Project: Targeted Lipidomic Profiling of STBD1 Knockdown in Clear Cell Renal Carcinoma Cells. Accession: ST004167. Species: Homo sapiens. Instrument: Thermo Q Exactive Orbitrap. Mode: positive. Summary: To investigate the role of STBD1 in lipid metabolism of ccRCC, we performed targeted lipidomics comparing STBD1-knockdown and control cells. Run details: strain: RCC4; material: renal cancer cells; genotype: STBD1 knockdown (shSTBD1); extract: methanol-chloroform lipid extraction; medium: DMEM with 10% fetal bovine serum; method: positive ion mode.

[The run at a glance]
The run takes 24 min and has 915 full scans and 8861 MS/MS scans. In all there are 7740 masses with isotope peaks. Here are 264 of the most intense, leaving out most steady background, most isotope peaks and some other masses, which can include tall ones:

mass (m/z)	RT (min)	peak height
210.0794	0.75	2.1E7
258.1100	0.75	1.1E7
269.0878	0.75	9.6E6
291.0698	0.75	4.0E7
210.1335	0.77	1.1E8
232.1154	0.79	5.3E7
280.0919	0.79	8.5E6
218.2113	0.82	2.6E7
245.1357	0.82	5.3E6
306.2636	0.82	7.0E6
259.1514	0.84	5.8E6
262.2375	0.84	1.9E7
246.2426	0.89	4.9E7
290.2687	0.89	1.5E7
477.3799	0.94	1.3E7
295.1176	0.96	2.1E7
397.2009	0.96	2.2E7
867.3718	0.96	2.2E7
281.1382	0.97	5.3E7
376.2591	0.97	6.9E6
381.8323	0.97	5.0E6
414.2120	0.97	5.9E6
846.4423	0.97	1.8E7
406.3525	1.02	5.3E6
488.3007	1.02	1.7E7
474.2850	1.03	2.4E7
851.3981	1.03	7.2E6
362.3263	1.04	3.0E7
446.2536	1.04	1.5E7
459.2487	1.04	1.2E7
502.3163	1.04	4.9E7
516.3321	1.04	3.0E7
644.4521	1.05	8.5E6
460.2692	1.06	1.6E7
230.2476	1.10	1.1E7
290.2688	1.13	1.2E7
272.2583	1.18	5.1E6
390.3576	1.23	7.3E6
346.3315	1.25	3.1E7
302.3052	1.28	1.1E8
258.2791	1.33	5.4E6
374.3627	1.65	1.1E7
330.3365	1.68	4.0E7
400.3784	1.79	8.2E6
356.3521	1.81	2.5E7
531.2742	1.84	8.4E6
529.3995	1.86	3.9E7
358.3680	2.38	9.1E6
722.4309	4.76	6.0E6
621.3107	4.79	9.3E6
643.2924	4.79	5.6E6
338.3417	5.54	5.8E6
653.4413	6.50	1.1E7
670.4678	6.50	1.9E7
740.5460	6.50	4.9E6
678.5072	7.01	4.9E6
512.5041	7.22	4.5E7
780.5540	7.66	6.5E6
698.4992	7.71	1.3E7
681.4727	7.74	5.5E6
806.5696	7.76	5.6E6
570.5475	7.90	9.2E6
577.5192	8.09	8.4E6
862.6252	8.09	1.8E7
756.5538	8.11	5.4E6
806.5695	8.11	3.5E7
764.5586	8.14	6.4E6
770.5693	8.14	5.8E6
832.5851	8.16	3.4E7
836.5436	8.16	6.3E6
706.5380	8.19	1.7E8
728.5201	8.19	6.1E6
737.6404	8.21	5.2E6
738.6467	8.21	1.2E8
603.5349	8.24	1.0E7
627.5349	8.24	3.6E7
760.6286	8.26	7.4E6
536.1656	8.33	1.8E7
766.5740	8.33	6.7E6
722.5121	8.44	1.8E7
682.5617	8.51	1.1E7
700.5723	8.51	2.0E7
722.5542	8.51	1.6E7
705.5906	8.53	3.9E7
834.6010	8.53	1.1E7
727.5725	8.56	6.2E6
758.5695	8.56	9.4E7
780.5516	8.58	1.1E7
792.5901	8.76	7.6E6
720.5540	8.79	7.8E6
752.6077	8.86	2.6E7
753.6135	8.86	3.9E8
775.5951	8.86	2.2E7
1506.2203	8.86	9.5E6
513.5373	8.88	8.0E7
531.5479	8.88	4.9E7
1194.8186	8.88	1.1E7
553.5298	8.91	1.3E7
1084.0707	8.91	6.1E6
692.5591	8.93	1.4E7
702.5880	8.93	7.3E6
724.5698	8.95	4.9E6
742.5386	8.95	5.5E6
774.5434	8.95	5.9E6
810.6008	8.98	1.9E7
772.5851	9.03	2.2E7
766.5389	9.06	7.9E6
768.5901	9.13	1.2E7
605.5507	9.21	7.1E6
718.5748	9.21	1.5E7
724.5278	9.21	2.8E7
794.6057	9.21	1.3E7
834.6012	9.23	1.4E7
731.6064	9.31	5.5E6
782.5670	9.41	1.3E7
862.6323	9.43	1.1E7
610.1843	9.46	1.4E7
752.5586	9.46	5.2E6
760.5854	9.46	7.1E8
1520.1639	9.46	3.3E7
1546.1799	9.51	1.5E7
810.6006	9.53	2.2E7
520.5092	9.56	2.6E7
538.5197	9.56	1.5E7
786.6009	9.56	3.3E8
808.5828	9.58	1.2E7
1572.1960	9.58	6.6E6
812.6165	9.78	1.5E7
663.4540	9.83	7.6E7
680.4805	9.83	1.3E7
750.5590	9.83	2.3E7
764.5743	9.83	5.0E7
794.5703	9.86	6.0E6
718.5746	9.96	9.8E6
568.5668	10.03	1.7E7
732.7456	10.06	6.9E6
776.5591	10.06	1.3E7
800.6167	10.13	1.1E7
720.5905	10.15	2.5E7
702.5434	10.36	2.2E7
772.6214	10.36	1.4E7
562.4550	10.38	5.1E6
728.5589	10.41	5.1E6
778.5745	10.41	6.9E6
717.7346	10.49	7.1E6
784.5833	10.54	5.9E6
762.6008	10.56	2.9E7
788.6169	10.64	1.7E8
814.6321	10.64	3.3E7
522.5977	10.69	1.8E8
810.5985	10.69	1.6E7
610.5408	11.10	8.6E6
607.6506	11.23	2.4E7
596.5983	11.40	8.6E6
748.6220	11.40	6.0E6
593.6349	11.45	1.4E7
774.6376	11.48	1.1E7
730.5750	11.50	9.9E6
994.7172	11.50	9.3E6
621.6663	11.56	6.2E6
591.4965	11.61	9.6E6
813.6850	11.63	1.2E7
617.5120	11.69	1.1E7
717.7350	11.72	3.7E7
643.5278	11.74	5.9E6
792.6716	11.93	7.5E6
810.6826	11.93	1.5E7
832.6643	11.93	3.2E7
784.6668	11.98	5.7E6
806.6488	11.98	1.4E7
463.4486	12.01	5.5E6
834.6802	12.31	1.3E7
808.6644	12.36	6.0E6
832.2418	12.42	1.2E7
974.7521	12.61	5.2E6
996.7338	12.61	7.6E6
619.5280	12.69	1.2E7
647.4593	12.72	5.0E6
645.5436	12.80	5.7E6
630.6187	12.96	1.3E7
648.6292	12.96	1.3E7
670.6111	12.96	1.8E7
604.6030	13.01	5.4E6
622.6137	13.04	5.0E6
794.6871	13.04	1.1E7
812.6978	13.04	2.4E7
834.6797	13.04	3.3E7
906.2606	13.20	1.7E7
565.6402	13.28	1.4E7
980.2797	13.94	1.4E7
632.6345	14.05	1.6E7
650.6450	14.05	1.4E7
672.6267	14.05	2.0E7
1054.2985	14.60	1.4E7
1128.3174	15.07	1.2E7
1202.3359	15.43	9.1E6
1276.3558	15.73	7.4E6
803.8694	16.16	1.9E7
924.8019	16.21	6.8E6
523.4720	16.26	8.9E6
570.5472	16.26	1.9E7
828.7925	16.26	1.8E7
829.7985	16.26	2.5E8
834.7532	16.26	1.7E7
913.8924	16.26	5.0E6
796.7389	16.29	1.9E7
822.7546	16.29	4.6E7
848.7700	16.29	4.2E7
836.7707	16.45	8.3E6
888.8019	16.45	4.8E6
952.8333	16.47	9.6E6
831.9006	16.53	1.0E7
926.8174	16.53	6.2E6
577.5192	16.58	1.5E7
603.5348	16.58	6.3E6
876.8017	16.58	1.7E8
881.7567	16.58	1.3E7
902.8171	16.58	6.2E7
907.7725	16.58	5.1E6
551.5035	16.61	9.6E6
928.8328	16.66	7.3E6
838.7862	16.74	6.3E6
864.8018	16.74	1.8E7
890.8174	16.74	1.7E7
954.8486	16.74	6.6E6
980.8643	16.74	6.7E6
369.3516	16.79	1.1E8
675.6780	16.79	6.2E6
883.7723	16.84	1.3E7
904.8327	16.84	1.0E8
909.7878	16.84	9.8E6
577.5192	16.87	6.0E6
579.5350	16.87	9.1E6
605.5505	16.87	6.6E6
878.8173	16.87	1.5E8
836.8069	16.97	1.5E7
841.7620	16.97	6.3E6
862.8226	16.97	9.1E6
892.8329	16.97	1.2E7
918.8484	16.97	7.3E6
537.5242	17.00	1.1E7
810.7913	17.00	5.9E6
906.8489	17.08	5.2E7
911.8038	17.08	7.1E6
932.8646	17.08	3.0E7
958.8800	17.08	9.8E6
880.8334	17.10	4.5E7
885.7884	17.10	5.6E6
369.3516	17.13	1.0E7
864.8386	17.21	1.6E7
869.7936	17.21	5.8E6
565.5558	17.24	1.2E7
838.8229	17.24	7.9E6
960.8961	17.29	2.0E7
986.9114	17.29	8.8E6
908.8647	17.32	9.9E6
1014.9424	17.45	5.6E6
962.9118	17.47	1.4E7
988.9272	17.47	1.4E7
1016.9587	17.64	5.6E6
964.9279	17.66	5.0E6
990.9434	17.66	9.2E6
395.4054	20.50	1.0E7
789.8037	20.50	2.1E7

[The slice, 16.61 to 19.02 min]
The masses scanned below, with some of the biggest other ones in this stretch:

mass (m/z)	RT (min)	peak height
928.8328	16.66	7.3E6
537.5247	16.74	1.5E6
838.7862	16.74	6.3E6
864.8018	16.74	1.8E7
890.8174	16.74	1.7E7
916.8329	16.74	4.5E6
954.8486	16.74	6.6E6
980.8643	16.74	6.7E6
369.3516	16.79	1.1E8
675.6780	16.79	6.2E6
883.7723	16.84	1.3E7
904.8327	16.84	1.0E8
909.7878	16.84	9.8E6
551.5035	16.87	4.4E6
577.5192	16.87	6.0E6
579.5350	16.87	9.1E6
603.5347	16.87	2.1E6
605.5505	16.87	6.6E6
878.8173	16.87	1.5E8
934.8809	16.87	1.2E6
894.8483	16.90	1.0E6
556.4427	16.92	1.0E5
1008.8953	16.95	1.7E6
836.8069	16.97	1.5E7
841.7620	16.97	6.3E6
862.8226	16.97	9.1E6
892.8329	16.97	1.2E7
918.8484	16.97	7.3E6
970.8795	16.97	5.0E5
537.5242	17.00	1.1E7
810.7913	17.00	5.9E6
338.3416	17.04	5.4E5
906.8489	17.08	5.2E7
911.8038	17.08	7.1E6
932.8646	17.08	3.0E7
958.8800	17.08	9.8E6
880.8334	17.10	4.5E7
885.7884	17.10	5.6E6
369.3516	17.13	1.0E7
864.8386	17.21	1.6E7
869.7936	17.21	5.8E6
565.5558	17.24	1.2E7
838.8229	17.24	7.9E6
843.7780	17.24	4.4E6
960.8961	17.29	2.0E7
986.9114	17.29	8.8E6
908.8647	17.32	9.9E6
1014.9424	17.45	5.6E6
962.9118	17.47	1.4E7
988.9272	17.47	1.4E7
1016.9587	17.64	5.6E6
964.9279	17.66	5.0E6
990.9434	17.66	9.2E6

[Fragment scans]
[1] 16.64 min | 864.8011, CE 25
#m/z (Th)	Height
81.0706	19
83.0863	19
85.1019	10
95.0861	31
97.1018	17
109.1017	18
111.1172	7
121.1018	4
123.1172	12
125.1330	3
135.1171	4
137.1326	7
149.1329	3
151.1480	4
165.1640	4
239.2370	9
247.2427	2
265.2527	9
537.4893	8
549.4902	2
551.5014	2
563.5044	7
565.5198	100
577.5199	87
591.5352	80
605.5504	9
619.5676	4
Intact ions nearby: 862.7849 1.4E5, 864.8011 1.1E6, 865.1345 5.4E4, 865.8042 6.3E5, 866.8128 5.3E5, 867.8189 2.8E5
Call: [M+NH4]+ of TG 51:1, C54H102O6 (rule-based lipid annotation). Sum composition; the individual chains are not resolved.
Fragment ions:
m/z 81.0706 C6H9+
m/z 83.0863 C6H11+
m/z 85.1019 C6H13+
m/z 95.0861 C7H11+
m/z 97.1018 C7H13+
m/z 109.1017 C8H13+
m/z 111.1172 C8H15+
m/z 121.1018 C9H13+
m/z 123.1172 C9H15+
m/z 135.1171 C10H15+
m/z 137.1326 C10H17+
m/z 537.4893 C34H65O4+
m/z 563.5044 C36H67O4+

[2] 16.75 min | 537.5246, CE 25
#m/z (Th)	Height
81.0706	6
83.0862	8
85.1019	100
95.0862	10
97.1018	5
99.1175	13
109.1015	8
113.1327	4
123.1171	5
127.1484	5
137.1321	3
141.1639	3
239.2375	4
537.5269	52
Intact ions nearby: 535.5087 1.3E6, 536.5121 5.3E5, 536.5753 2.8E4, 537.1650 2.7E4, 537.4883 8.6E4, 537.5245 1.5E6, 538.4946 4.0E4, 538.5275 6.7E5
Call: The ion is best explained as C35H69O3+.
Fragment ions:
m/z 81.0706 C6H9+
m/z 83.0862 C6H11+
m/z 85.1019 C6H13+
m/z 95.0862 C7H11+
m/z 97.1018 C7H13+
m/z 99.1175 C7H15+
m/z 109.1015 C8H13+
m/z 113.1327 C8H17+
m/z 123.1171 C9H15+
m/z 127.1484 C9H19+
m/z 239.2375 C16H31O+
m/z 537.5269 precursor

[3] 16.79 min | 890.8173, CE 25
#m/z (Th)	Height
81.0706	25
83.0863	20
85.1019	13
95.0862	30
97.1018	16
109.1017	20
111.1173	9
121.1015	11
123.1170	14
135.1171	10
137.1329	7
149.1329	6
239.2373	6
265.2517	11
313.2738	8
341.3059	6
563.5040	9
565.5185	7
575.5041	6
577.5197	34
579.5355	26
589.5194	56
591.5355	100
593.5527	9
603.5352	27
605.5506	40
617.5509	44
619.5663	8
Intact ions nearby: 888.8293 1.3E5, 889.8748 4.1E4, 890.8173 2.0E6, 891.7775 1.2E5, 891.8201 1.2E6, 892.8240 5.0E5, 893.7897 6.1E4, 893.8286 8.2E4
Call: Lipid: TG 53:2 (C56H104O6, [M+NH4]+). Only the total of carbons and double bonds is known.
Fragment ions:
m/z 81.0706 C6H9+
m/z 83.0863 C6H11+
m/z 85.1019 C6H13+
m/z 95.0862 C7H11+
m/z 97.1018 C7H13+
m/z 109.1017 C8H13+
m/z 111.1173 C8H15+
m/z 121.1015 C9H13+
m/z 123.1170 C9H15+
m/z 135.1171 C10H15+
m/z 137.1329 C10H17+
m/z 149.1329 C11H17+
m/z 239.2373 C16H31O+
m/z 341.3059 C21H41O3+
m/z 593.5527 C38H73O4+

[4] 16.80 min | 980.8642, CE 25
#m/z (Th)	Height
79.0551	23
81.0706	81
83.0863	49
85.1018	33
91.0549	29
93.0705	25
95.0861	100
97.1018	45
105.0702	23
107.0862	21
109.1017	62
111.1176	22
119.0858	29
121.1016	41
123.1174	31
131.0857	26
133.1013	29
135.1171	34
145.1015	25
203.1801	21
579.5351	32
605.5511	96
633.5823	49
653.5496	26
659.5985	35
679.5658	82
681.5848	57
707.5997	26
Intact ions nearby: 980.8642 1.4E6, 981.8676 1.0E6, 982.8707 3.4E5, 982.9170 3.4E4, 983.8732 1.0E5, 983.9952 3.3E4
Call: triacylglycerol; TG 60:6; C63H110O6; [M+NH4]+.
Fragment ions:
m/z 79.0551 C6H7+
m/z 81.0706 C6H9+
m/z 83.0863 C6H11+
m/z 85.1018 C6H13+
m/z 91.0549 C7H7+
m/z 93.0705 C7H9+
m/z 95.0861 C7H11+
m/z 97.1018 C7H13+
m/z 105.0702 C8H9+
m/z 107.0862 C8H11+
m/z 109.1017 C8H13+
m/z 111.1176 C8H15+
m/z 119.0858 C9H11+
m/z 121.1016 C9H13+
m/z 123.1174 C9H15+
m/z 131.0857 C10H11+
m/z 133.1013 C10H13+
m/z 135.1171 C10H15+
m/z 145.1015 C11H13+
m/z 203.1801 C15H23+
m/z 659.5985 C43H79O4+
m/z 681.5848 C45H77O4+
m/z 707.5997 C47H79O4+

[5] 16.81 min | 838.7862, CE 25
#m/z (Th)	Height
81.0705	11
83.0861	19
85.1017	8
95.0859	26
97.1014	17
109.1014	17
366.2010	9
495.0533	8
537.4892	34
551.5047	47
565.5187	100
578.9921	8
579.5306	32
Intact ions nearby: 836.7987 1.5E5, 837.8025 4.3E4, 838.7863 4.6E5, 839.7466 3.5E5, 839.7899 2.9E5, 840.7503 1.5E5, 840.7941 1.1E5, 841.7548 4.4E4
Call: triacylglycerol; TG 49:0; C52H100O6; [M+NH4]+. Only the total of carbons and double bonds is known.
Fragment ions:
m/z 81.0705 C6H9+
m/z 83.0861 C6H11+
m/z 85.1017 C6H13+
m/z 95.0859 C7H11+
m/z 97.1014 C7H13+
m/z 109.1014 C8H13+
m/z 537.4892 C34H65O4+
m/z 551.5047 C35H67O4+

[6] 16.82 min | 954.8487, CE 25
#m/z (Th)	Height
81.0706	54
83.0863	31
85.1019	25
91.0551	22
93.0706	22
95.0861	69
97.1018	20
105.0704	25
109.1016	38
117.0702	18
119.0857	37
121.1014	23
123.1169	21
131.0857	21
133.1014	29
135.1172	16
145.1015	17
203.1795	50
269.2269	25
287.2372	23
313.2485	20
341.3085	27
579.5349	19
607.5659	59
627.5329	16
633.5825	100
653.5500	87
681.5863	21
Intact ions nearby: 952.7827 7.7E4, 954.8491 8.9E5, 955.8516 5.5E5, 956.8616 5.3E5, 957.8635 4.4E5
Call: The ion is C61H112NO6+.
Fragment ions:
m/z 81.0706 C6H9+
m/z 83.0863 C6H11+
m/z 85.1019 C6H13+
m/z 91.0551 C7H7+
m/z 93.0706 C7H9+
m/z 95.0861 C7H11+
m/z 97.1018 C7H13+
m/z 105.0704 C8H9+
m/z 109.1016 C8H13+
m/z 117.0702 C9H9+
m/z 119.0857 C9H11+
m/z 121.1014 C9H13+
m/z 123.1169 C9H15+
m/z 131.0857 C10H11+
m/z 133.1014 C10H13+
m/z 135.1172 C10H15+
m/z 145.1015 C11H13+
m/z 203.1795 C15H23+
m/z 269.2269 C20H29+
m/z 341.3085 C24H39N+•
m/z 681.5863 C45H77O4+

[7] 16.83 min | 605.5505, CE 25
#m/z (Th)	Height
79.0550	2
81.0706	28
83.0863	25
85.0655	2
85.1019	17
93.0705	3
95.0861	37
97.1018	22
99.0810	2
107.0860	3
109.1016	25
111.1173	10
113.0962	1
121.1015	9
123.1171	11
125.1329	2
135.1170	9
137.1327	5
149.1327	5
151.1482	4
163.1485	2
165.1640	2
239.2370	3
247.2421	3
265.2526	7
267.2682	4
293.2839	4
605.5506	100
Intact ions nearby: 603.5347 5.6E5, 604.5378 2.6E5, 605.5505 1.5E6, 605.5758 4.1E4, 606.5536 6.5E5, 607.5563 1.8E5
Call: The ion is C39H73O4+. Likely class: Glycerolipids.
Fragment ions:
m/z 79.0550 C6H7+
m/z 81.0706 C6H9+
m/z 83.0863 C6H11+
m/z 85.0655 C5H9O+
m/z 85.1019 C6H13+
m/z 93.0705 C7H9+
m/z 95.0861 C7H11+
m/z 97.1018 C7H13+
m/z 99.0810 C6H11O+
m/z 107.0860 C8H11+
m/z 109.1016 C8H13+
m/z 111.1173 C8H15+
m/z 121.1015 C9H13+
m/z 123.1171 C9H15+
m/z 125.1329 C9H17+
m/z 135.1170 C10H15+
m/z 137.1327 C10H17+
m/z 149.1327 C11H17+
m/z 151.1482 C11H19+
m/z 163.1485 C12H19+
m/z 165.1640 C12H21+
m/z 605.5506 precursor

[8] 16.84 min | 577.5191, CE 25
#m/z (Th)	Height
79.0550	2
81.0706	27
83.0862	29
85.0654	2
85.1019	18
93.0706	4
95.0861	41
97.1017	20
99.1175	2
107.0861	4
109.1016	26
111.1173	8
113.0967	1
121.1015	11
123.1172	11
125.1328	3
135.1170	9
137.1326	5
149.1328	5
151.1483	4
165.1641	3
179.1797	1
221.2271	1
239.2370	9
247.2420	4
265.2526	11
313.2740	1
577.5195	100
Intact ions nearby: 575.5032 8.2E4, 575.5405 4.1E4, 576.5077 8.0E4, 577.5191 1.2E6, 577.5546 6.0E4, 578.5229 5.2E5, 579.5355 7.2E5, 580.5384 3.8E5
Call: The ion is C37H69O4+. Likely class: Glycerolipids.
Fragment ions:
m/z 79.0550 C6H7+
m/z 81.0706 C6H9+
m/z 83.0862 C6H11+
m/z 85.0654 C5H9O+
m/z 85.1019 C6H13+
m/z 93.0706 C7H9+
m/z 95.0861 C7H11+
m/z 97.1017 C7H13+
m/z 107.0861 C8H11+
m/z 109.1016 C8H13+
m/z 111.1173 C8H15+
m/z 121.1015 C9H13+
m/z 123.1172 C9H15+
m/z 125.1328 C9H17+
m/z 135.1170 C10H15+
m/z 137.1326 C10H17+
m/z 149.1328 C11H17+
m/z 151.1483 C11H19+
m/z 165.1641 C12H21+
m/z 577.5195 precursor

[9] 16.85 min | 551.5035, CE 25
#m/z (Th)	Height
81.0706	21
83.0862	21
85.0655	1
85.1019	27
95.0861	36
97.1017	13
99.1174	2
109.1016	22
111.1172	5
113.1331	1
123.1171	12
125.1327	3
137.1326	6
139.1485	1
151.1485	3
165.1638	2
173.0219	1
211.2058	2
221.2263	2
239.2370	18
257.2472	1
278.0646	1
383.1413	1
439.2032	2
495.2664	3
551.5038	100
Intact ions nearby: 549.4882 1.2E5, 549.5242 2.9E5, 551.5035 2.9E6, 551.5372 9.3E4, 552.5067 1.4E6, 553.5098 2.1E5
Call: Ion formula probably C35H67O4+. Likely class: Glycerolipids.
Fragment ions:
m/z 81.0706 C6H9+
m/z 83.0862 C6H11+
m/z 85.1019 C6H13+
m/z 95.0861 C7H11+
m/z 97.1017 C7H13+
m/z 99.1174 C7H15+
m/z 109.1016 C8H13+
m/z 111.1172 C8H15+
m/z 123.1171 C9H15+
m/z 125.1327 C9H17+
m/z 137.1326 C10H17+
m/z 151.1485 C11H19+
m/z 165.1638 C12H21+
m/z 211.2058 C14H27O+
m/z 551.5038 precursor

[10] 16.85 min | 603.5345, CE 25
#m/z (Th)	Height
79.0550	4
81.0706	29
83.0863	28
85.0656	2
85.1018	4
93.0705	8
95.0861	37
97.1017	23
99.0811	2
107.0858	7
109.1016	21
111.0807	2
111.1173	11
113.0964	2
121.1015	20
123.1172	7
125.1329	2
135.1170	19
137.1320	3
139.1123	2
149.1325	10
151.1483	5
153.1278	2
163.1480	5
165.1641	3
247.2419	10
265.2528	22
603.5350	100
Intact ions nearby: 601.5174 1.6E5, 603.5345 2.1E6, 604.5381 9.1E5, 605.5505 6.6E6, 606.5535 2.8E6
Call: The ion is C39H71O4+. Likely class: Glycerolipids.
Fragment ions:
m/z 79.0550 C6H7+
m/z 81.0706 C6H9+
m/z 83.0863 C6H11+
m/z 85.0656 C5H9O+
m/z 85.1018 C6H13+
m/z 93.0705 C7H9+
m/z 95.0861 C7H11+
m/z 97.1017 C7H13+
m/z 99.0811 C6H11O+
m/z 107.0858 C8H11+
m/z 109.1016 C8H13+
m/z 111.0807 C7H11O+
m/z 111.1173 C8H15+
m/z 113.0964 C7H13O+
m/z 121.1015 C9H13+
m/z 123.1172 C9H15+
m/z 125.1329 C9H17+
m/z 135.1170 C10H15+
m/z 139.1123 C9H15O+
m/z 149.1325 C11H17+
m/z 151.1483 C11H19+
m/z 153.1278 C10H17O+
m/z 163.1480 C12H19+
m/z 165.1641 C12H21+
m/z 603.5350 precursor

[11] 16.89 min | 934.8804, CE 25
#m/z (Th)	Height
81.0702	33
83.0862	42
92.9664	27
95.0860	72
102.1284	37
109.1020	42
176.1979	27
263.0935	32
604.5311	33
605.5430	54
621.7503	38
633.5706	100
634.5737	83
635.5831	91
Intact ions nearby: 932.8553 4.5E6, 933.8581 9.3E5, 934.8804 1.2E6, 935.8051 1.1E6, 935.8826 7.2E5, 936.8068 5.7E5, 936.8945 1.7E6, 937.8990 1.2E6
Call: Ion formula probably C59H116NO6+.

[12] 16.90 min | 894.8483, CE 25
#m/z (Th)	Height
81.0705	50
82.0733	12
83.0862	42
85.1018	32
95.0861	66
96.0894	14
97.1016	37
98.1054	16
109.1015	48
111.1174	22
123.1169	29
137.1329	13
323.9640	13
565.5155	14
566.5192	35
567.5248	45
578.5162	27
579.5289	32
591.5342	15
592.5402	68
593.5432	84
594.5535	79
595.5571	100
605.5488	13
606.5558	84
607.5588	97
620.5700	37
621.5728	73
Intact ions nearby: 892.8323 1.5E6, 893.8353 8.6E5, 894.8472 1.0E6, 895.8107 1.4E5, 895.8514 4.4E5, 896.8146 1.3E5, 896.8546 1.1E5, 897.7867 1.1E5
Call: Ion formula probably C56H112NO6+.

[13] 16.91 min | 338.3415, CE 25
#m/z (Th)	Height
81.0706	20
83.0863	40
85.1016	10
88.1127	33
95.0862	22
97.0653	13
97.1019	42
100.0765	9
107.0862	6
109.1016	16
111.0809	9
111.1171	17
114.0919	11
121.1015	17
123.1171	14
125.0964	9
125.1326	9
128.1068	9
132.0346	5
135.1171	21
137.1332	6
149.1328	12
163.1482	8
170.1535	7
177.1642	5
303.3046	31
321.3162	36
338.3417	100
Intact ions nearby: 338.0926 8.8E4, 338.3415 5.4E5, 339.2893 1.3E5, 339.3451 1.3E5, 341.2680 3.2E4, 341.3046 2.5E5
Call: The ion is C22H44NO+. Likely class: Fatty Acyls. May be an in-source fragment.
Fragment ions:
m/z 81.0706 C6H9+
m/z 83.0863 C6H11+
m/z 85.1016 C6H13+
m/z 88.1127 C5H14N+
m/z 95.0862 C7H11+
m/z 97.0653 C6H9O+
m/z 97.1019 C7H13+
m/z 100.0765 C5H10NO+
m/z 107.0862 C8H11+
m/z 109.1016 C8H13+
m/z 111.0809 C7H11O+
m/z 111.1171 C8H15+
m/z 114.0919 C6H12NO+
m/z 121.1015 C9H13+
m/z 123.1171 C9H15+
m/z 125.0964 C8H13O+
m/z 125.1326 C9H17+
m/z 128.1068 C7H14NO+
m/z 135.1171 C10H15+
m/z 137.1332 C10H17+
m/z 149.1328 C11H17+
m/z 163.1482 C12H19+
m/z 177.1642 C13H21+
m/z 321.3162 C22H41O+ (loss of NH3)
m/z 338.3417 precursor

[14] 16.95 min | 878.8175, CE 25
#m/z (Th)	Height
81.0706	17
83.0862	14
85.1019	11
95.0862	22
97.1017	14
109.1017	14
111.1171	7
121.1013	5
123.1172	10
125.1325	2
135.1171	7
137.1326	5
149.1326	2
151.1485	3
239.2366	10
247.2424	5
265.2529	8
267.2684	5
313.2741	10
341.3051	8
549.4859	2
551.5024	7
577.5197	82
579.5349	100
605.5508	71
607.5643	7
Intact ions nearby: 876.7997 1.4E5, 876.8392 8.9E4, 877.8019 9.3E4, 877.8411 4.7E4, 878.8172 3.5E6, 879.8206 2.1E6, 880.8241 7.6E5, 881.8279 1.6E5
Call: [M+NH4]+ of TG 52:1, C55H104O6 (rule-based lipid annotation).
Fragment ions:
m/z 81.0706 C6H9+
m/z 83.0862 C6H11+
m/z 85.1019 C6H13+
m/z 95.0862 C7H11+
m/z 97.1017 C7H13+
m/z 109.1017 C8H13+
m/z 111.1171 C8H15+
m/z 121.1013 C9H13+
m/z 123.1172 C9H15+
m/z 135.1171 C10H15+
m/z 137.1326 C10H17+
m/z 247.2424 C18H31+
m/z 265.2529 C18H33O+

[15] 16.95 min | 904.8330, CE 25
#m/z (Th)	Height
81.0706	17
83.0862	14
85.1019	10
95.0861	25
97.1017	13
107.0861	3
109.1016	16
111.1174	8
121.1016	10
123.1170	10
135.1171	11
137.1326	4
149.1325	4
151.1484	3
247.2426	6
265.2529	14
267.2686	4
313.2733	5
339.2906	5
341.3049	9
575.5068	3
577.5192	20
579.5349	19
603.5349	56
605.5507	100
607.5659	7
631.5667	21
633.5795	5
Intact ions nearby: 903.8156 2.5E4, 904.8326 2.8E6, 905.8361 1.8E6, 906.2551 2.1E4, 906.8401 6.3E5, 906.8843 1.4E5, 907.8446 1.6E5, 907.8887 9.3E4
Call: [M+NH4]+ of TG 54:2, C57H106O6 (rule-based lipid annotation).
Fragment ions:
m/z 81.0706 C6H9+
m/z 83.0862 C6H11+
m/z 85.1019 C6H13+
m/z 95.0861 C7H11+
m/z 97.1017 C7H13+
m/z 109.1016 C8H13+
m/z 111.1174 C8H15+
m/z 121.1016 C9H13+
m/z 123.1170 C9H15+
m/z 135.1171 C10H15+
m/z 137.1326 C10H17+
m/z 247.2426 C18H31+
m/z 265.2529 C18H33O+
m/z 339.2906 C21H39O3+

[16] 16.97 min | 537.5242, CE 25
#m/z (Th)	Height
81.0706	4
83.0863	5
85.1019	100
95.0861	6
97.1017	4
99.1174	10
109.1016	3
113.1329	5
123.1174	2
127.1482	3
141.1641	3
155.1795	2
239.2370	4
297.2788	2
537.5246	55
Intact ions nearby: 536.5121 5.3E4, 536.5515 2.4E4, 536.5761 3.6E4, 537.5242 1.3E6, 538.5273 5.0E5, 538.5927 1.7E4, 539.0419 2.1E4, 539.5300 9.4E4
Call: Formula only (level 4): ion C35H69O3+; adduct uncertain.
Fragment ions:
m/z 83.0863 C6H11+
m/z 85.1019 C6H13+
m/z 95.0861 C7H11+
m/z 97.1017 C7H13+
m/z 99.1174 C7H15+
m/z 113.1329 C8H17+
m/z 537.5246 precursor

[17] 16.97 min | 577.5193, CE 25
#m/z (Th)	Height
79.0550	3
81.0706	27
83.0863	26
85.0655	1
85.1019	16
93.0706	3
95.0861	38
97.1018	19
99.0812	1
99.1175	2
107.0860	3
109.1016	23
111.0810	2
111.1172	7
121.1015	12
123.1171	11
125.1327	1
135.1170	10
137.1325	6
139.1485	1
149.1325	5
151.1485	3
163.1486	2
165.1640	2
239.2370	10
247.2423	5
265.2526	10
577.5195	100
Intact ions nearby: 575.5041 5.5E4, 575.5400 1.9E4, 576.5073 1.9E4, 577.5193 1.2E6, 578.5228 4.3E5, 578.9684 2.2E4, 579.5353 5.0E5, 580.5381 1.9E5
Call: The ion is C37H69O4+. Likely class: Glycerolipids.
Fragment ions:
m/z 79.0550 C6H7+
m/z 81.0706 C6H9+
m/z 83.0863 C6H11+
m/z 85.1019 C6H13+
m/z 93.0706 C7H9+
m/z 95.0861 C7H11+
m/z 97.1018 C7H13+
m/z 99.1175 C7H15+
m/z 107.0860 C8H11+
m/z 109.1016 C8H13+
m/z 111.0810 C7H11O+
m/z 111.1172 C8H15+
m/z 121.1015 C9H13+
m/z 123.1171 C9H15+
m/z 135.1170 C10H15+
m/z 137.1325 C10H17+
m/z 149.1325 C11H17+
m/z 151.1485 C11H19+
m/z 163.1486 C12H19+
m/z 165.1640 C12H21+
m/z 247.2423 C18H31+
m/z 577.5195 precursor

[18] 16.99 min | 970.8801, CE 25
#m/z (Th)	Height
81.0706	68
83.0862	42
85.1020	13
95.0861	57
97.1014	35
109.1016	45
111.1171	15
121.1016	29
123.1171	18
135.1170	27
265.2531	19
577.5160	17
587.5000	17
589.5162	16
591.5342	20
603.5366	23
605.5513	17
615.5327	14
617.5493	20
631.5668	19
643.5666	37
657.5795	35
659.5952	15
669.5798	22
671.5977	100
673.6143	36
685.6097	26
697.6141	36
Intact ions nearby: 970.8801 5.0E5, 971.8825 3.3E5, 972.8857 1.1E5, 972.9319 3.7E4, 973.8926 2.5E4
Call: triacylglycerol; TG 59:4; C62H112O6; [M+NH4]+.
Fragment ions:
m/z 81.0706 C6H9+
m/z 83.0862 C6H11+
m/z 85.1020 C6H13+
m/z 95.0861 C7H11+
m/z 97.1014 C7H13+
m/z 109.1016 C8H13+
m/z 111.1171 C8H15+
m/z 121.1016 C9H13+
m/z 123.1171 C9H15+
m/z 135.1170 C10H15+
m/z 265.2531 C18H33O+
m/z 603.5366 C39H71O4+
m/z 673.6143 C44H81O4+

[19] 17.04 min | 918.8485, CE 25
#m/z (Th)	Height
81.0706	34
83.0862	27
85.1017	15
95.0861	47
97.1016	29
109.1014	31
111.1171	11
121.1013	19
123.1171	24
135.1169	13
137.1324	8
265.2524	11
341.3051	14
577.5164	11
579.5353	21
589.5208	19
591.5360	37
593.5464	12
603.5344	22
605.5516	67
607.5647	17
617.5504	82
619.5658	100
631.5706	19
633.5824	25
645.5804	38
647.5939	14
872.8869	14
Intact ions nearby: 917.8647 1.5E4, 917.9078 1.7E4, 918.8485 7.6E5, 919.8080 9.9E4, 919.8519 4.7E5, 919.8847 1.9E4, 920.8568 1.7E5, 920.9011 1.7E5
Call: Level 3: TG 55:2 | C58H108O6 | [M+NH4]+. Only the total of carbons and double bonds is known.
Fragment ions:
m/z 81.0706 C6H9+
m/z 83.0862 C6H11+
m/z 85.1017 C6H13+
m/z 95.0861 C7H11+
m/z 97.1016 C7H13+
m/z 109.1014 C8H13+
m/z 111.1171 C8H15+
m/z 121.1013 C9H13+
m/z 123.1171 C9H15+
m/z 135.1169 C10H15+
m/z 137.1324 C10H17+
m/z 589.5208 C38H69O4+
m/z 591.5360 C38H71O4+
m/z 605.5516 C39H73O4+
m/z 631.5706 C41H75O4+

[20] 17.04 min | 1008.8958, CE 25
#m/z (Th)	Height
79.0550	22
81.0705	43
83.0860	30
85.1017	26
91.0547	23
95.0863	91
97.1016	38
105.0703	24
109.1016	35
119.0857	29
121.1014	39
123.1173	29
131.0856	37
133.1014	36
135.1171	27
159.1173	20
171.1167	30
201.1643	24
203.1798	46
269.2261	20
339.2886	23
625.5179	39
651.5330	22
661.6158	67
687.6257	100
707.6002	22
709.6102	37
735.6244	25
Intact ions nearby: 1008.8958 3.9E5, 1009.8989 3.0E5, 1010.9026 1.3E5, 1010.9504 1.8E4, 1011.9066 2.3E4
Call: Level 3: TG 62:6 | C65H114O6 | [M+NH4]+. Sum composition; the individual chains are not resolved.
Fragment ions:
m/z 79.0550 C6H7+
m/z 81.0705 C6H9+
m/z 83.0860 C6H11+
m/z 85.1017 C6H13+
m/z 91.0547 C7H7+
m/z 95.0863 C7H11+
m/z 97.1016 C7H13+
m/z 105.0703 C8H9+
m/z 109.1016 C8H13+
m/z 119.0857 C9H11+
m/z 121.1014 C9H13+
m/z 123.1173 C9H15+
m/z 131.0856 C10H11+
m/z 133.1014 C10H13+
m/z 135.1171 C10H15+
m/z 159.1173 C12H15+
m/z 171.1167 C13H15+
m/z 201.1643 C15H21+
m/z 203.1798 C15H23+
m/z 661.6158 C43H81O4+
m/z 707.6002 C47H79O4+

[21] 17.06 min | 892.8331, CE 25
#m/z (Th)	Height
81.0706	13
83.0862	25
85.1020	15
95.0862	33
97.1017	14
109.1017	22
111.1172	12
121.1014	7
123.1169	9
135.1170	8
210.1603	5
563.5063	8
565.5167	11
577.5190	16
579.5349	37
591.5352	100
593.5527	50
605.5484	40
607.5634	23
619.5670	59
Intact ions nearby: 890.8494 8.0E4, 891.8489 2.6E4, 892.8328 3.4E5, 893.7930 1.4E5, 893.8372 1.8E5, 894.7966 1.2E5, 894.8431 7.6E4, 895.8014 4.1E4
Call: triacylglycerol; TG 53:1; C56H106O6; [M+NH4]+.
Fragment ions:
m/z 81.0706 C6H9+
m/z 83.0862 C6H11+
m/z 85.1020 C6H13+
m/z 95.0862 C7H11+
m/z 97.1017 C7H13+
m/z 109.1017 C8H13+
m/z 111.1172 C8H15+
m/z 121.1014 C9H13+
m/z 123.1169 C9H15+
m/z 135.1170 C10H15+
m/z 563.5063 C36H67O4+
m/z 593.5527 C38H73O4+

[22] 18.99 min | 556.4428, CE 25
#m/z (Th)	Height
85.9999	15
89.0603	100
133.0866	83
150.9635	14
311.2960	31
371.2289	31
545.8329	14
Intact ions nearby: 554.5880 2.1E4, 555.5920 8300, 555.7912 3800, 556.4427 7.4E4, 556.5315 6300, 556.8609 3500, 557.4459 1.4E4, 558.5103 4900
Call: Tentatively Octaethylene glycol monododecyl ether, CCCCCCCCCCCCOCCOCCOCCOCCOCCOCCOCCOCCO or a related isomer (C28H58O9, [M+NH4]+). Likely class: Organooxygen compounds.
Ranked candidates for C28H58O9 [M+NH4]+:
Octaethylene glycol monododecyl ether, CCCCCCCCCCCCOCCOCCOCCOCCOCCOCCOCCOCCO (40%)
none of these (60%)
Fragment ions:
m/z 89.0603 C4H9O2+
m/z 133.0866 C6H13O3+
m/z 371.2289 C16H35O9+

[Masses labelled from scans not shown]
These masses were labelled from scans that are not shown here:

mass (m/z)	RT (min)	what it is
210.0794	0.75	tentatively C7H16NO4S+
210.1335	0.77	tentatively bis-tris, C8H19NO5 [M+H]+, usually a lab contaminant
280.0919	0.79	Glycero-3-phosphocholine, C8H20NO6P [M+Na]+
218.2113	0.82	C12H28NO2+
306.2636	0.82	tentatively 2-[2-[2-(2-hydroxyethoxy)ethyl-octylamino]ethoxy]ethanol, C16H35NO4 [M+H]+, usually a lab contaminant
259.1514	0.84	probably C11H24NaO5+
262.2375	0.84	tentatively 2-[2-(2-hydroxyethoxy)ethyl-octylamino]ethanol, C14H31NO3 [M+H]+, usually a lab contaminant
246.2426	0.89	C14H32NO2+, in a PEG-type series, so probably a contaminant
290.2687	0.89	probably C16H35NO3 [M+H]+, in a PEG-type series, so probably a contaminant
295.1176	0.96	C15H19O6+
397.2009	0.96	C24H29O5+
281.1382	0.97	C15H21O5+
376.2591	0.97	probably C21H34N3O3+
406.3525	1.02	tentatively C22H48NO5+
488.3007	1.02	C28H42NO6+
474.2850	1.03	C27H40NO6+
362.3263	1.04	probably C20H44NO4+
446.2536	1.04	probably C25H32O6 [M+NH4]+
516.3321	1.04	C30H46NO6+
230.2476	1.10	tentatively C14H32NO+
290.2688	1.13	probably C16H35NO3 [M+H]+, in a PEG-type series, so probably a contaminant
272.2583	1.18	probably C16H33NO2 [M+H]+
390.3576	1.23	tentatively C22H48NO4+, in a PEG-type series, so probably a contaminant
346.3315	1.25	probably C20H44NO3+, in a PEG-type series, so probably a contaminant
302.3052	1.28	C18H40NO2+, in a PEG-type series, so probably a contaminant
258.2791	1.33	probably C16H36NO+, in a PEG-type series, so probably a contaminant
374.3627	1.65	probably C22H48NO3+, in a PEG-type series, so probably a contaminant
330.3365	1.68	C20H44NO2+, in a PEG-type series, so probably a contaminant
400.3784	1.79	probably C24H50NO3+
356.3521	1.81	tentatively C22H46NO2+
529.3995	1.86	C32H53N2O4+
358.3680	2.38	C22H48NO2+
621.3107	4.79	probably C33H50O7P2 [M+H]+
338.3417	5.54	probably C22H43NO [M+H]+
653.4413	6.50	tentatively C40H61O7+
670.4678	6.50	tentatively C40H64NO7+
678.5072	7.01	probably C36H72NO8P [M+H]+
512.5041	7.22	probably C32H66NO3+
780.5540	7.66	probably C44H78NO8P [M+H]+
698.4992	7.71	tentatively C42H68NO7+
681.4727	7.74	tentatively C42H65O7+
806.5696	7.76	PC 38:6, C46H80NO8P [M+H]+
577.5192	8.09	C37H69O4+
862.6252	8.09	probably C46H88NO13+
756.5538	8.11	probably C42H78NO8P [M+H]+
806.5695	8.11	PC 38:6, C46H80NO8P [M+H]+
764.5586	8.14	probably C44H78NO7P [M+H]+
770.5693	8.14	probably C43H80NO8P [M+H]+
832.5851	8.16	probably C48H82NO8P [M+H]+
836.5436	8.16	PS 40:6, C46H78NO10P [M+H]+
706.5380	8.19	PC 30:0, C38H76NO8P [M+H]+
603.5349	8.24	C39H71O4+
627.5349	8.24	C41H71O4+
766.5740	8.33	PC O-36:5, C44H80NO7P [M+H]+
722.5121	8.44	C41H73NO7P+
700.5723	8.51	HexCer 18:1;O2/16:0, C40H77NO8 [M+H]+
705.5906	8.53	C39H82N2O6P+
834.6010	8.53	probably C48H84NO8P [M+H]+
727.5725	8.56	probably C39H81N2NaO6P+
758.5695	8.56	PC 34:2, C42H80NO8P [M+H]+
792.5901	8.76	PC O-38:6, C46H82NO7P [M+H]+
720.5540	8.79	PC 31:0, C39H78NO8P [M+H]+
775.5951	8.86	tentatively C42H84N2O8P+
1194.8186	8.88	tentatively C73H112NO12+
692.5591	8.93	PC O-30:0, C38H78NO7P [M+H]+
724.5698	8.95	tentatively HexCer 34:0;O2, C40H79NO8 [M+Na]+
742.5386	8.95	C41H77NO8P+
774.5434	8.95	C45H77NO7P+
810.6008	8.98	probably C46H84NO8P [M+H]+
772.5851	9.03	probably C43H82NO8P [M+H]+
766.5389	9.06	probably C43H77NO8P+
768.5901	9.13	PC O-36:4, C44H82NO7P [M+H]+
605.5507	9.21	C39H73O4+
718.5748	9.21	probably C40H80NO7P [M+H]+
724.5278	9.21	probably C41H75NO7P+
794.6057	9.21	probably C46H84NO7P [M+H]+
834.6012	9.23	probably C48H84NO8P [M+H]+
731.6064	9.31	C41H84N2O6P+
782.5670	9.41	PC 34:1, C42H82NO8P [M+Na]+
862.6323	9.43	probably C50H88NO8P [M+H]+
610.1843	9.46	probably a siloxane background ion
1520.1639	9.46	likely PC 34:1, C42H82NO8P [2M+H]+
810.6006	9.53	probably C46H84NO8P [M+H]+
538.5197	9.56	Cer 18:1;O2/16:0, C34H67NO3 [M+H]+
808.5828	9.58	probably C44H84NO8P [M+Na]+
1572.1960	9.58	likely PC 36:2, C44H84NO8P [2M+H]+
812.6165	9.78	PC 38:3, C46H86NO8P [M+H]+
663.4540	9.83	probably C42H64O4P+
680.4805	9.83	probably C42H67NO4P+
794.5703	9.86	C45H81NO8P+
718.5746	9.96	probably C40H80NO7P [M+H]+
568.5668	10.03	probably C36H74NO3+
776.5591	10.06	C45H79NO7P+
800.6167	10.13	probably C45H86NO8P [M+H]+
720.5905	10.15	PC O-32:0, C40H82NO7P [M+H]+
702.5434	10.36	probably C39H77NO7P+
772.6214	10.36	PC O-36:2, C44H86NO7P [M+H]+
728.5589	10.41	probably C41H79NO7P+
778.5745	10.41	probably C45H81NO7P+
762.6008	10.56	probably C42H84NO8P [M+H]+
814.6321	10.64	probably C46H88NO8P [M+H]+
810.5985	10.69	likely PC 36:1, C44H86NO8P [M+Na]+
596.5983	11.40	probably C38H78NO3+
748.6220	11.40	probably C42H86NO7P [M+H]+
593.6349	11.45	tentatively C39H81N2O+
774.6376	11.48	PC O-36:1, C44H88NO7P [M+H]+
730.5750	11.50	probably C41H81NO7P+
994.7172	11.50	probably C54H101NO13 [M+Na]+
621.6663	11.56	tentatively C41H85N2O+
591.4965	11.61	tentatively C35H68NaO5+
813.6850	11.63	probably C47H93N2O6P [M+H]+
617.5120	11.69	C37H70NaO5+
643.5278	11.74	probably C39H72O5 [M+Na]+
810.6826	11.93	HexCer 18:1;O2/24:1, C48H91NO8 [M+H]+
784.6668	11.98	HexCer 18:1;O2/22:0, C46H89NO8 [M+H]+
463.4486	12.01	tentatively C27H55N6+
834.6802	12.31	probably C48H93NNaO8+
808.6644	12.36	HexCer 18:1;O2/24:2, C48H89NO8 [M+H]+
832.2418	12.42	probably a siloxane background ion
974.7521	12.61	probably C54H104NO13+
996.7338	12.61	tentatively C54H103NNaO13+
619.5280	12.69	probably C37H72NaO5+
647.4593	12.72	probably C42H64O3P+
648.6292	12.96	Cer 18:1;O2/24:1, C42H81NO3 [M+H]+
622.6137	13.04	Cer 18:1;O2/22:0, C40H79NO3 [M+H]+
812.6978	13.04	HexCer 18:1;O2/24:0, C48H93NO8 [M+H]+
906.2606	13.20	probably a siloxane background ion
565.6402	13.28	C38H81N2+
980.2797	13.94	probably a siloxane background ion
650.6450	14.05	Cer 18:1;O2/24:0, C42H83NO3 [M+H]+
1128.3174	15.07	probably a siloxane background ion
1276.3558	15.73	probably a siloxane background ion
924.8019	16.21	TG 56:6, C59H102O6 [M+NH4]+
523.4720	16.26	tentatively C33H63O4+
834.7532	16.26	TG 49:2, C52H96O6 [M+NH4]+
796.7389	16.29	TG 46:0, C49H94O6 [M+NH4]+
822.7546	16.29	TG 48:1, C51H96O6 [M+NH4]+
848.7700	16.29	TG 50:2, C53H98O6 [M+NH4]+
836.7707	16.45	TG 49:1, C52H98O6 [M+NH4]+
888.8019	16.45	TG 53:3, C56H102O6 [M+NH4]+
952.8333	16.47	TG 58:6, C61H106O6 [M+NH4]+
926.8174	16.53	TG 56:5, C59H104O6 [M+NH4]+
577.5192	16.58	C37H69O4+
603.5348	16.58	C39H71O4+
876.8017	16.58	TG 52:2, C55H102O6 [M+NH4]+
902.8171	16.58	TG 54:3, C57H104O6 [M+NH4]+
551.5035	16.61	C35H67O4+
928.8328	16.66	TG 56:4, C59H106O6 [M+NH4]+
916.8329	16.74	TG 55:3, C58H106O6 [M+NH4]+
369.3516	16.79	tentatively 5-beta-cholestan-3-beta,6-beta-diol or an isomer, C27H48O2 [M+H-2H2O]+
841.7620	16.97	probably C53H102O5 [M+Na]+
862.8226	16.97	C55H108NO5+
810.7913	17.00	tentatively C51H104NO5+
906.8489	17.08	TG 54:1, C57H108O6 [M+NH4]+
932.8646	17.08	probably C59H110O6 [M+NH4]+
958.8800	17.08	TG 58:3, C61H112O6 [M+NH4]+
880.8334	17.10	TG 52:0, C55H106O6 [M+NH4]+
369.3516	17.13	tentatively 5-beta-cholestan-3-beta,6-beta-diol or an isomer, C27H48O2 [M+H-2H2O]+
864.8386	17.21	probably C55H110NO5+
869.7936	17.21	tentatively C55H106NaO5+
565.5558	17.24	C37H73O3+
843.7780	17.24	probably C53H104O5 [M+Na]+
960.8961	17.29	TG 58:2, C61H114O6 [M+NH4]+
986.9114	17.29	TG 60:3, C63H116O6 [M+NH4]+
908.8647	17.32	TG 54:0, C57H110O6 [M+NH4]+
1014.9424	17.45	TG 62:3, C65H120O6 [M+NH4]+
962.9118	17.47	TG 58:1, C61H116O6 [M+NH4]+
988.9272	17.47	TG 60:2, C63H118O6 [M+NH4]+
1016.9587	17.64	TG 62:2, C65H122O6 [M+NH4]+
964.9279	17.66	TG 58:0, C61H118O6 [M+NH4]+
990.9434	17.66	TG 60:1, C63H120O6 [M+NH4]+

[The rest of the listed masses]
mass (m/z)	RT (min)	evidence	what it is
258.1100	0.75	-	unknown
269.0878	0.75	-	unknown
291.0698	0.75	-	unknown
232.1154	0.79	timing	probably [M+Na]+ of the molecule that gives 210.1335 (tentatively bis-tris), usually a lab contaminant
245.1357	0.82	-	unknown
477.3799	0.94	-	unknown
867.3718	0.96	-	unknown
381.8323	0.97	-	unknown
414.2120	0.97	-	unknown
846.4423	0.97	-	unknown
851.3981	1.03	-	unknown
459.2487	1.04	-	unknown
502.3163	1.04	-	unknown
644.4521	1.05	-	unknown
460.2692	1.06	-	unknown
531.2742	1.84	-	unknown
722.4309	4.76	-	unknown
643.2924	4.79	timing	probably [M+Na]+ of the molecule that gives 621.3107 (C33H50O7P2)
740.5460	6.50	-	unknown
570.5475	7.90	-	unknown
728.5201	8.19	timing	probably [M+Na]+ of the molecule that gives 706.5380 (PC 30:0)
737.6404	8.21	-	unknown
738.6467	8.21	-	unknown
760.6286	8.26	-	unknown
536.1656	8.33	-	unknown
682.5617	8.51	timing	probably [M+H-H2O]+ of the molecule that gives 700.5723 (HexCer 18:1;O2/16:0)
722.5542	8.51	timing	probably [M+Na]+ of the molecule that gives 700.5723 (HexCer 18:1;O2/16:0)
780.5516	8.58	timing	probably [M+Na]+ of the molecule that gives 758.5695 (PC 34:2)
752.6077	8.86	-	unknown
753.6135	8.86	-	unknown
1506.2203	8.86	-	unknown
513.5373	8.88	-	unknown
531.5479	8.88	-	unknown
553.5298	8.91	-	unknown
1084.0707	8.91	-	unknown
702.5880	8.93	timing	probably [M+H]+ of the molecule that gives 724.5698 (tentatively HexCer 34:0;O2)
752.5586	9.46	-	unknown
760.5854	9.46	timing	probably [M+H]+ of the molecule that gives 782.5670 (PC 34:1)
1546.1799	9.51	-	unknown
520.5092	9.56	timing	probably [M+H-H2O]+ of the molecule that gives 538.5197 (Cer 18:1;O2/16:0)
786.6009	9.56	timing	probably [M+H]+ of the molecule that gives 1572.1960 (likely PC 36:2)
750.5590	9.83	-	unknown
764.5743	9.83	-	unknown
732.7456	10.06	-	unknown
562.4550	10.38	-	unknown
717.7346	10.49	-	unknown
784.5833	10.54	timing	probably [M+Na]+ of the molecule that gives 762.6008 (C42H84NO8P)
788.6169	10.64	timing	probably [M+H]+ of the molecule that gives 810.5985 (likely PC 36:1)
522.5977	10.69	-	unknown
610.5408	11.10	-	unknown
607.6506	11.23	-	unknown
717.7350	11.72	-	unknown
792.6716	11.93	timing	probably [M+H-H2O]+ of the molecule that gives 810.6826 (HexCer 18:1;O2/24:1)
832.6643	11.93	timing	probably [M+Na]+ of the molecule that gives 810.6826 (HexCer 18:1;O2/24:1)
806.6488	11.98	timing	probably [M+Na]+ of the molecule that gives 784.6668 (HexCer 18:1;O2/22:0)
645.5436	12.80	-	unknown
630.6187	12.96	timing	probably [M+H-H2O]+ of the molecule that gives 648.6292 (Cer 18:1;O2/24:1)
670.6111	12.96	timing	probably [M+Na]+ of the molecule that gives 648.6292 (Cer 18:1;O2/24:1)
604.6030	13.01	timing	probably [M+H-H2O]+ of the molecule that gives 622.6137 (Cer 18:1;O2/22:0)
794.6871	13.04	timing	probably [M+H-H2O]+ of the molecule that gives 812.6978 (HexCer 18:1;O2/24:0)
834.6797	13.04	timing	probably [M+Na]+ of the molecule that gives 812.6978 (HexCer 18:1;O2/24:0)
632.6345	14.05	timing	probably [M+H-H2O]+ of the molecule that gives 650.6450 (Cer 18:1;O2/24:0)
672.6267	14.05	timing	probably [M+Na]+ of the molecule that gives 650.6450 (Cer 18:1;O2/24:0)
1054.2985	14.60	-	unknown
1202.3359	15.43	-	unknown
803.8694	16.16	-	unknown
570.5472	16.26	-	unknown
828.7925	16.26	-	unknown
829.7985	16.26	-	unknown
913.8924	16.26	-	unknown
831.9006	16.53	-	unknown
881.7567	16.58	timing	probably [M+Na]+ of the molecule that gives 876.8017 (TG 52:2)
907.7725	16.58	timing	probably [M+Na]+ of the molecule that gives 902.8171 (TG 54:3)
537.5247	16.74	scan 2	C35H69O3+
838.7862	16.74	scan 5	TG 49:0, C52H100O6 [M+NH4]+
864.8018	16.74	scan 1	TG 51:1, C54H102O6 [M+NH4]+
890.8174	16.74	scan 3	TG 53:2, C56H104O6 [M+NH4]+
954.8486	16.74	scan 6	C61H112NO6+
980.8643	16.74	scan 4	TG 60:6, C63H110O6 [M+NH4]+
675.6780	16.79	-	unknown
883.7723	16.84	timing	probably [M+Na]+ of the molecule that gives 878.8173 (TG 52:1)
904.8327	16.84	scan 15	TG 54:2, C57H106O6 [M+NH4]+
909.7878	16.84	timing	probably [M+Na]+ of the molecule that gives 904.8327 (TG 54:2)
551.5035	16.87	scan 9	tentatively C35H67O4+
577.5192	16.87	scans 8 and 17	C37H69O4+
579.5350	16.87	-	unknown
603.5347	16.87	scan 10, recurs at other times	C39H71O4+ (perhaps background, or a peak's tail)
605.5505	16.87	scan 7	C39H73O4+
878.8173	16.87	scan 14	TG 52:1, C55H104O6 [M+NH4]+
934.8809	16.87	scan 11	tentatively C59H116NO6+
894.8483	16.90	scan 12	tentatively C56H112NO6+
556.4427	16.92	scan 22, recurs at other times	tentatively Octaethylene glycol monododecyl ether or an isomer, C28H58O9 [M+NH4]+, usually a lab contaminant (perhaps background, or a peak's tail)
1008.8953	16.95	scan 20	TG 62:6, C65H114O6 [M+NH4]+
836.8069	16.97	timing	probably [M+NH4]+ of the molecule that gives 841.7620 (C53H102O5)
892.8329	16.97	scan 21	TG 53:1, C56H106O6 [M+NH4]+
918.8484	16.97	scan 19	TG 55:2, C58H108O6 [M+NH4]+
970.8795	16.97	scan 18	TG 59:4, C62H112O6 [M+NH4]+
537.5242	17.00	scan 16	C35H69O3+
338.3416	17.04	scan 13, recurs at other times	C22H44NO+ (perhaps background, or a peak's tail)
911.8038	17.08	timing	probably [M+Na]+ of the molecule that gives 906.8489 (TG 54:1)
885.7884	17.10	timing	probably [M+Na]+ of the molecule that gives 880.8334 (TG 52:0)
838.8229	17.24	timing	probably [M+NH4]+ of the molecule that gives 843.7780 (C53H104O5)
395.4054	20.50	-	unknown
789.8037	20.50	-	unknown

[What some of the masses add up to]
- At 0.77 min, 2 masses probably come from one molecule, tentatively bis-tris (C8H19NO5), usually a lab contaminant: 210.1335 [M+H]+ and 232.1154 [M+Na]+.
- At 4.79 min, 2 masses probably come from one molecule, C33H50O7P2: 621.3107 [M+H]+ and 643.2924 [M+Na]+.
- At 8.19 min, 2 masses probably come from one molecule, PC 30:0 (C38H76NO8P): 706.5380 [M+H]+ and 728.5201 [M+Na]+.
- At 8.51 min, 3 masses probably come from one molecule, HexCer 18:1;O2/16:0 (C40H77NO8): 700.5723 [M+H]+, 722.5542 [M+Na]+ and 682.5617 [M+H-H2O]+.
- At 8.56 min, 2 masses probably come from one molecule, PC 34:2 (C42H80NO8P): 758.5695 [M+H]+ and 780.5516 [M+Na]+.
- At 8.95 min, 2 masses probably come from one molecule, tentatively HexCer 34:0;O2 (C40H79NO8): 724.5698 [M+Na]+ and 702.5880 [M+H]+.
- At 9.41 min, 2 masses probably come from one molecule, PC 34:1 (C42H82NO8P): 782.5670 [M+Na]+ and 760.5854 [M+H]+.
- At 9.56 min, 2 masses probably come from one molecule, Cer 18:1;O2/16:0 (C34H67NO3): 538.5197 [M+H]+ and 520.5092 [M+H-H2O]+.
- At 9.58 min, 2 masses probably come from one molecule, likely PC 36:2 (C44H84NO8P): 1572.1960 [2M+H]+ and 786.6009 [M+H]+.
- At 10.56 min, 2 masses probably come from one molecule, C42H84NO8P: 762.6008 [M+H]+ and 784.5833 [M+Na]+.
- At 10.69 min, 2 masses probably come from one molecule, likely PC 36:1 (C44H86NO8P): 810.5985 [M+Na]+ and 788.6169 [M+H]+.
- At 11.93 min, 3 masses probably come from one molecule, HexCer 18:1;O2/24:1 (C48H91NO8): 810.6826 [M+H]+, 832.6643 [M+Na]+ and 792.6716 [M+H-H2O]+.
- At 11.98 min, 2 masses probably come from one molecule, HexCer 18:1;O2/22:0 (C46H89NO8): 784.6668 [M+H]+ and 806.6488 [M+Na]+.
- At 12.96 min, 3 masses probably come from one molecule, Cer 18:1;O2/24:1 (C42H81NO3): 648.6292 [M+H]+, 670.6111 [M+Na]+ and 630.6187 [M+H-H2O]+.
- At 13.04 min, 3 masses probably come from one molecule, HexCer 18:1;O2/24:0 (C48H93NO8): 812.6978 [M+H]+, 834.6797 [M+Na]+ and 794.6871 [M+H-H2O]+.
- At 13.04 min, 2 masses probably come from one molecule, Cer 18:1;O2/22:0 (C40H79NO3): 622.6137 [M+H]+ and 604.6030 [M+H-H2O]+.
- At 14.05 min, 3 masses probably come from one molecule, Cer 18:1;O2/24:0 (C42H83NO3): 650.6450 [M+H]+, 672.6267 [M+Na]+ and 632.6345 [M+H-H2O]+.
- At 16.58 min, 2 masses probably come from one molecule, TG 52:2 (C55H102O6): 876.8017 [M+NH4]+ and 881.7567 [M+Na]+.
- At 16.58 min, 2 masses probably come from one molecule, TG 54:3 (C57H104O6): 902.8171 [M+NH4]+ and 907.7725 [M+Na]+.
- At 16.84 min, 2 masses probably come from one molecule, TG 54:2 (C57H106O6): 904.8327 [M+NH4]+ and 909.7878 [M+Na]+.
- At 16.87 min, 2 masses probably come from one molecule, TG 52:1 (C55H104O6): 878.8173 [M+NH4]+ and 883.7723 [M+Na]+.
- At 16.97 min, 2 masses probably come from one molecule, C53H102O5: 841.7620 [M+Na]+ and 836.8069 [M+NH4]+.
- At 17.08 min, 2 masses probably come from one molecule, TG 54:1 (C57H108O6): 906.8489 [M+NH4]+ and 911.8038 [M+Na]+.
- At 17.10 min, 2 masses probably come from one molecule, TG 52:0 (C55H106O6): 880.8334 [M+NH4]+ and 885.7884 [M+Na]+.
- At 17.24 min, 2 masses probably come from one molecule, C53H104O5: 843.7780 [M+Na]+ and 838.8229 [M+NH4]+.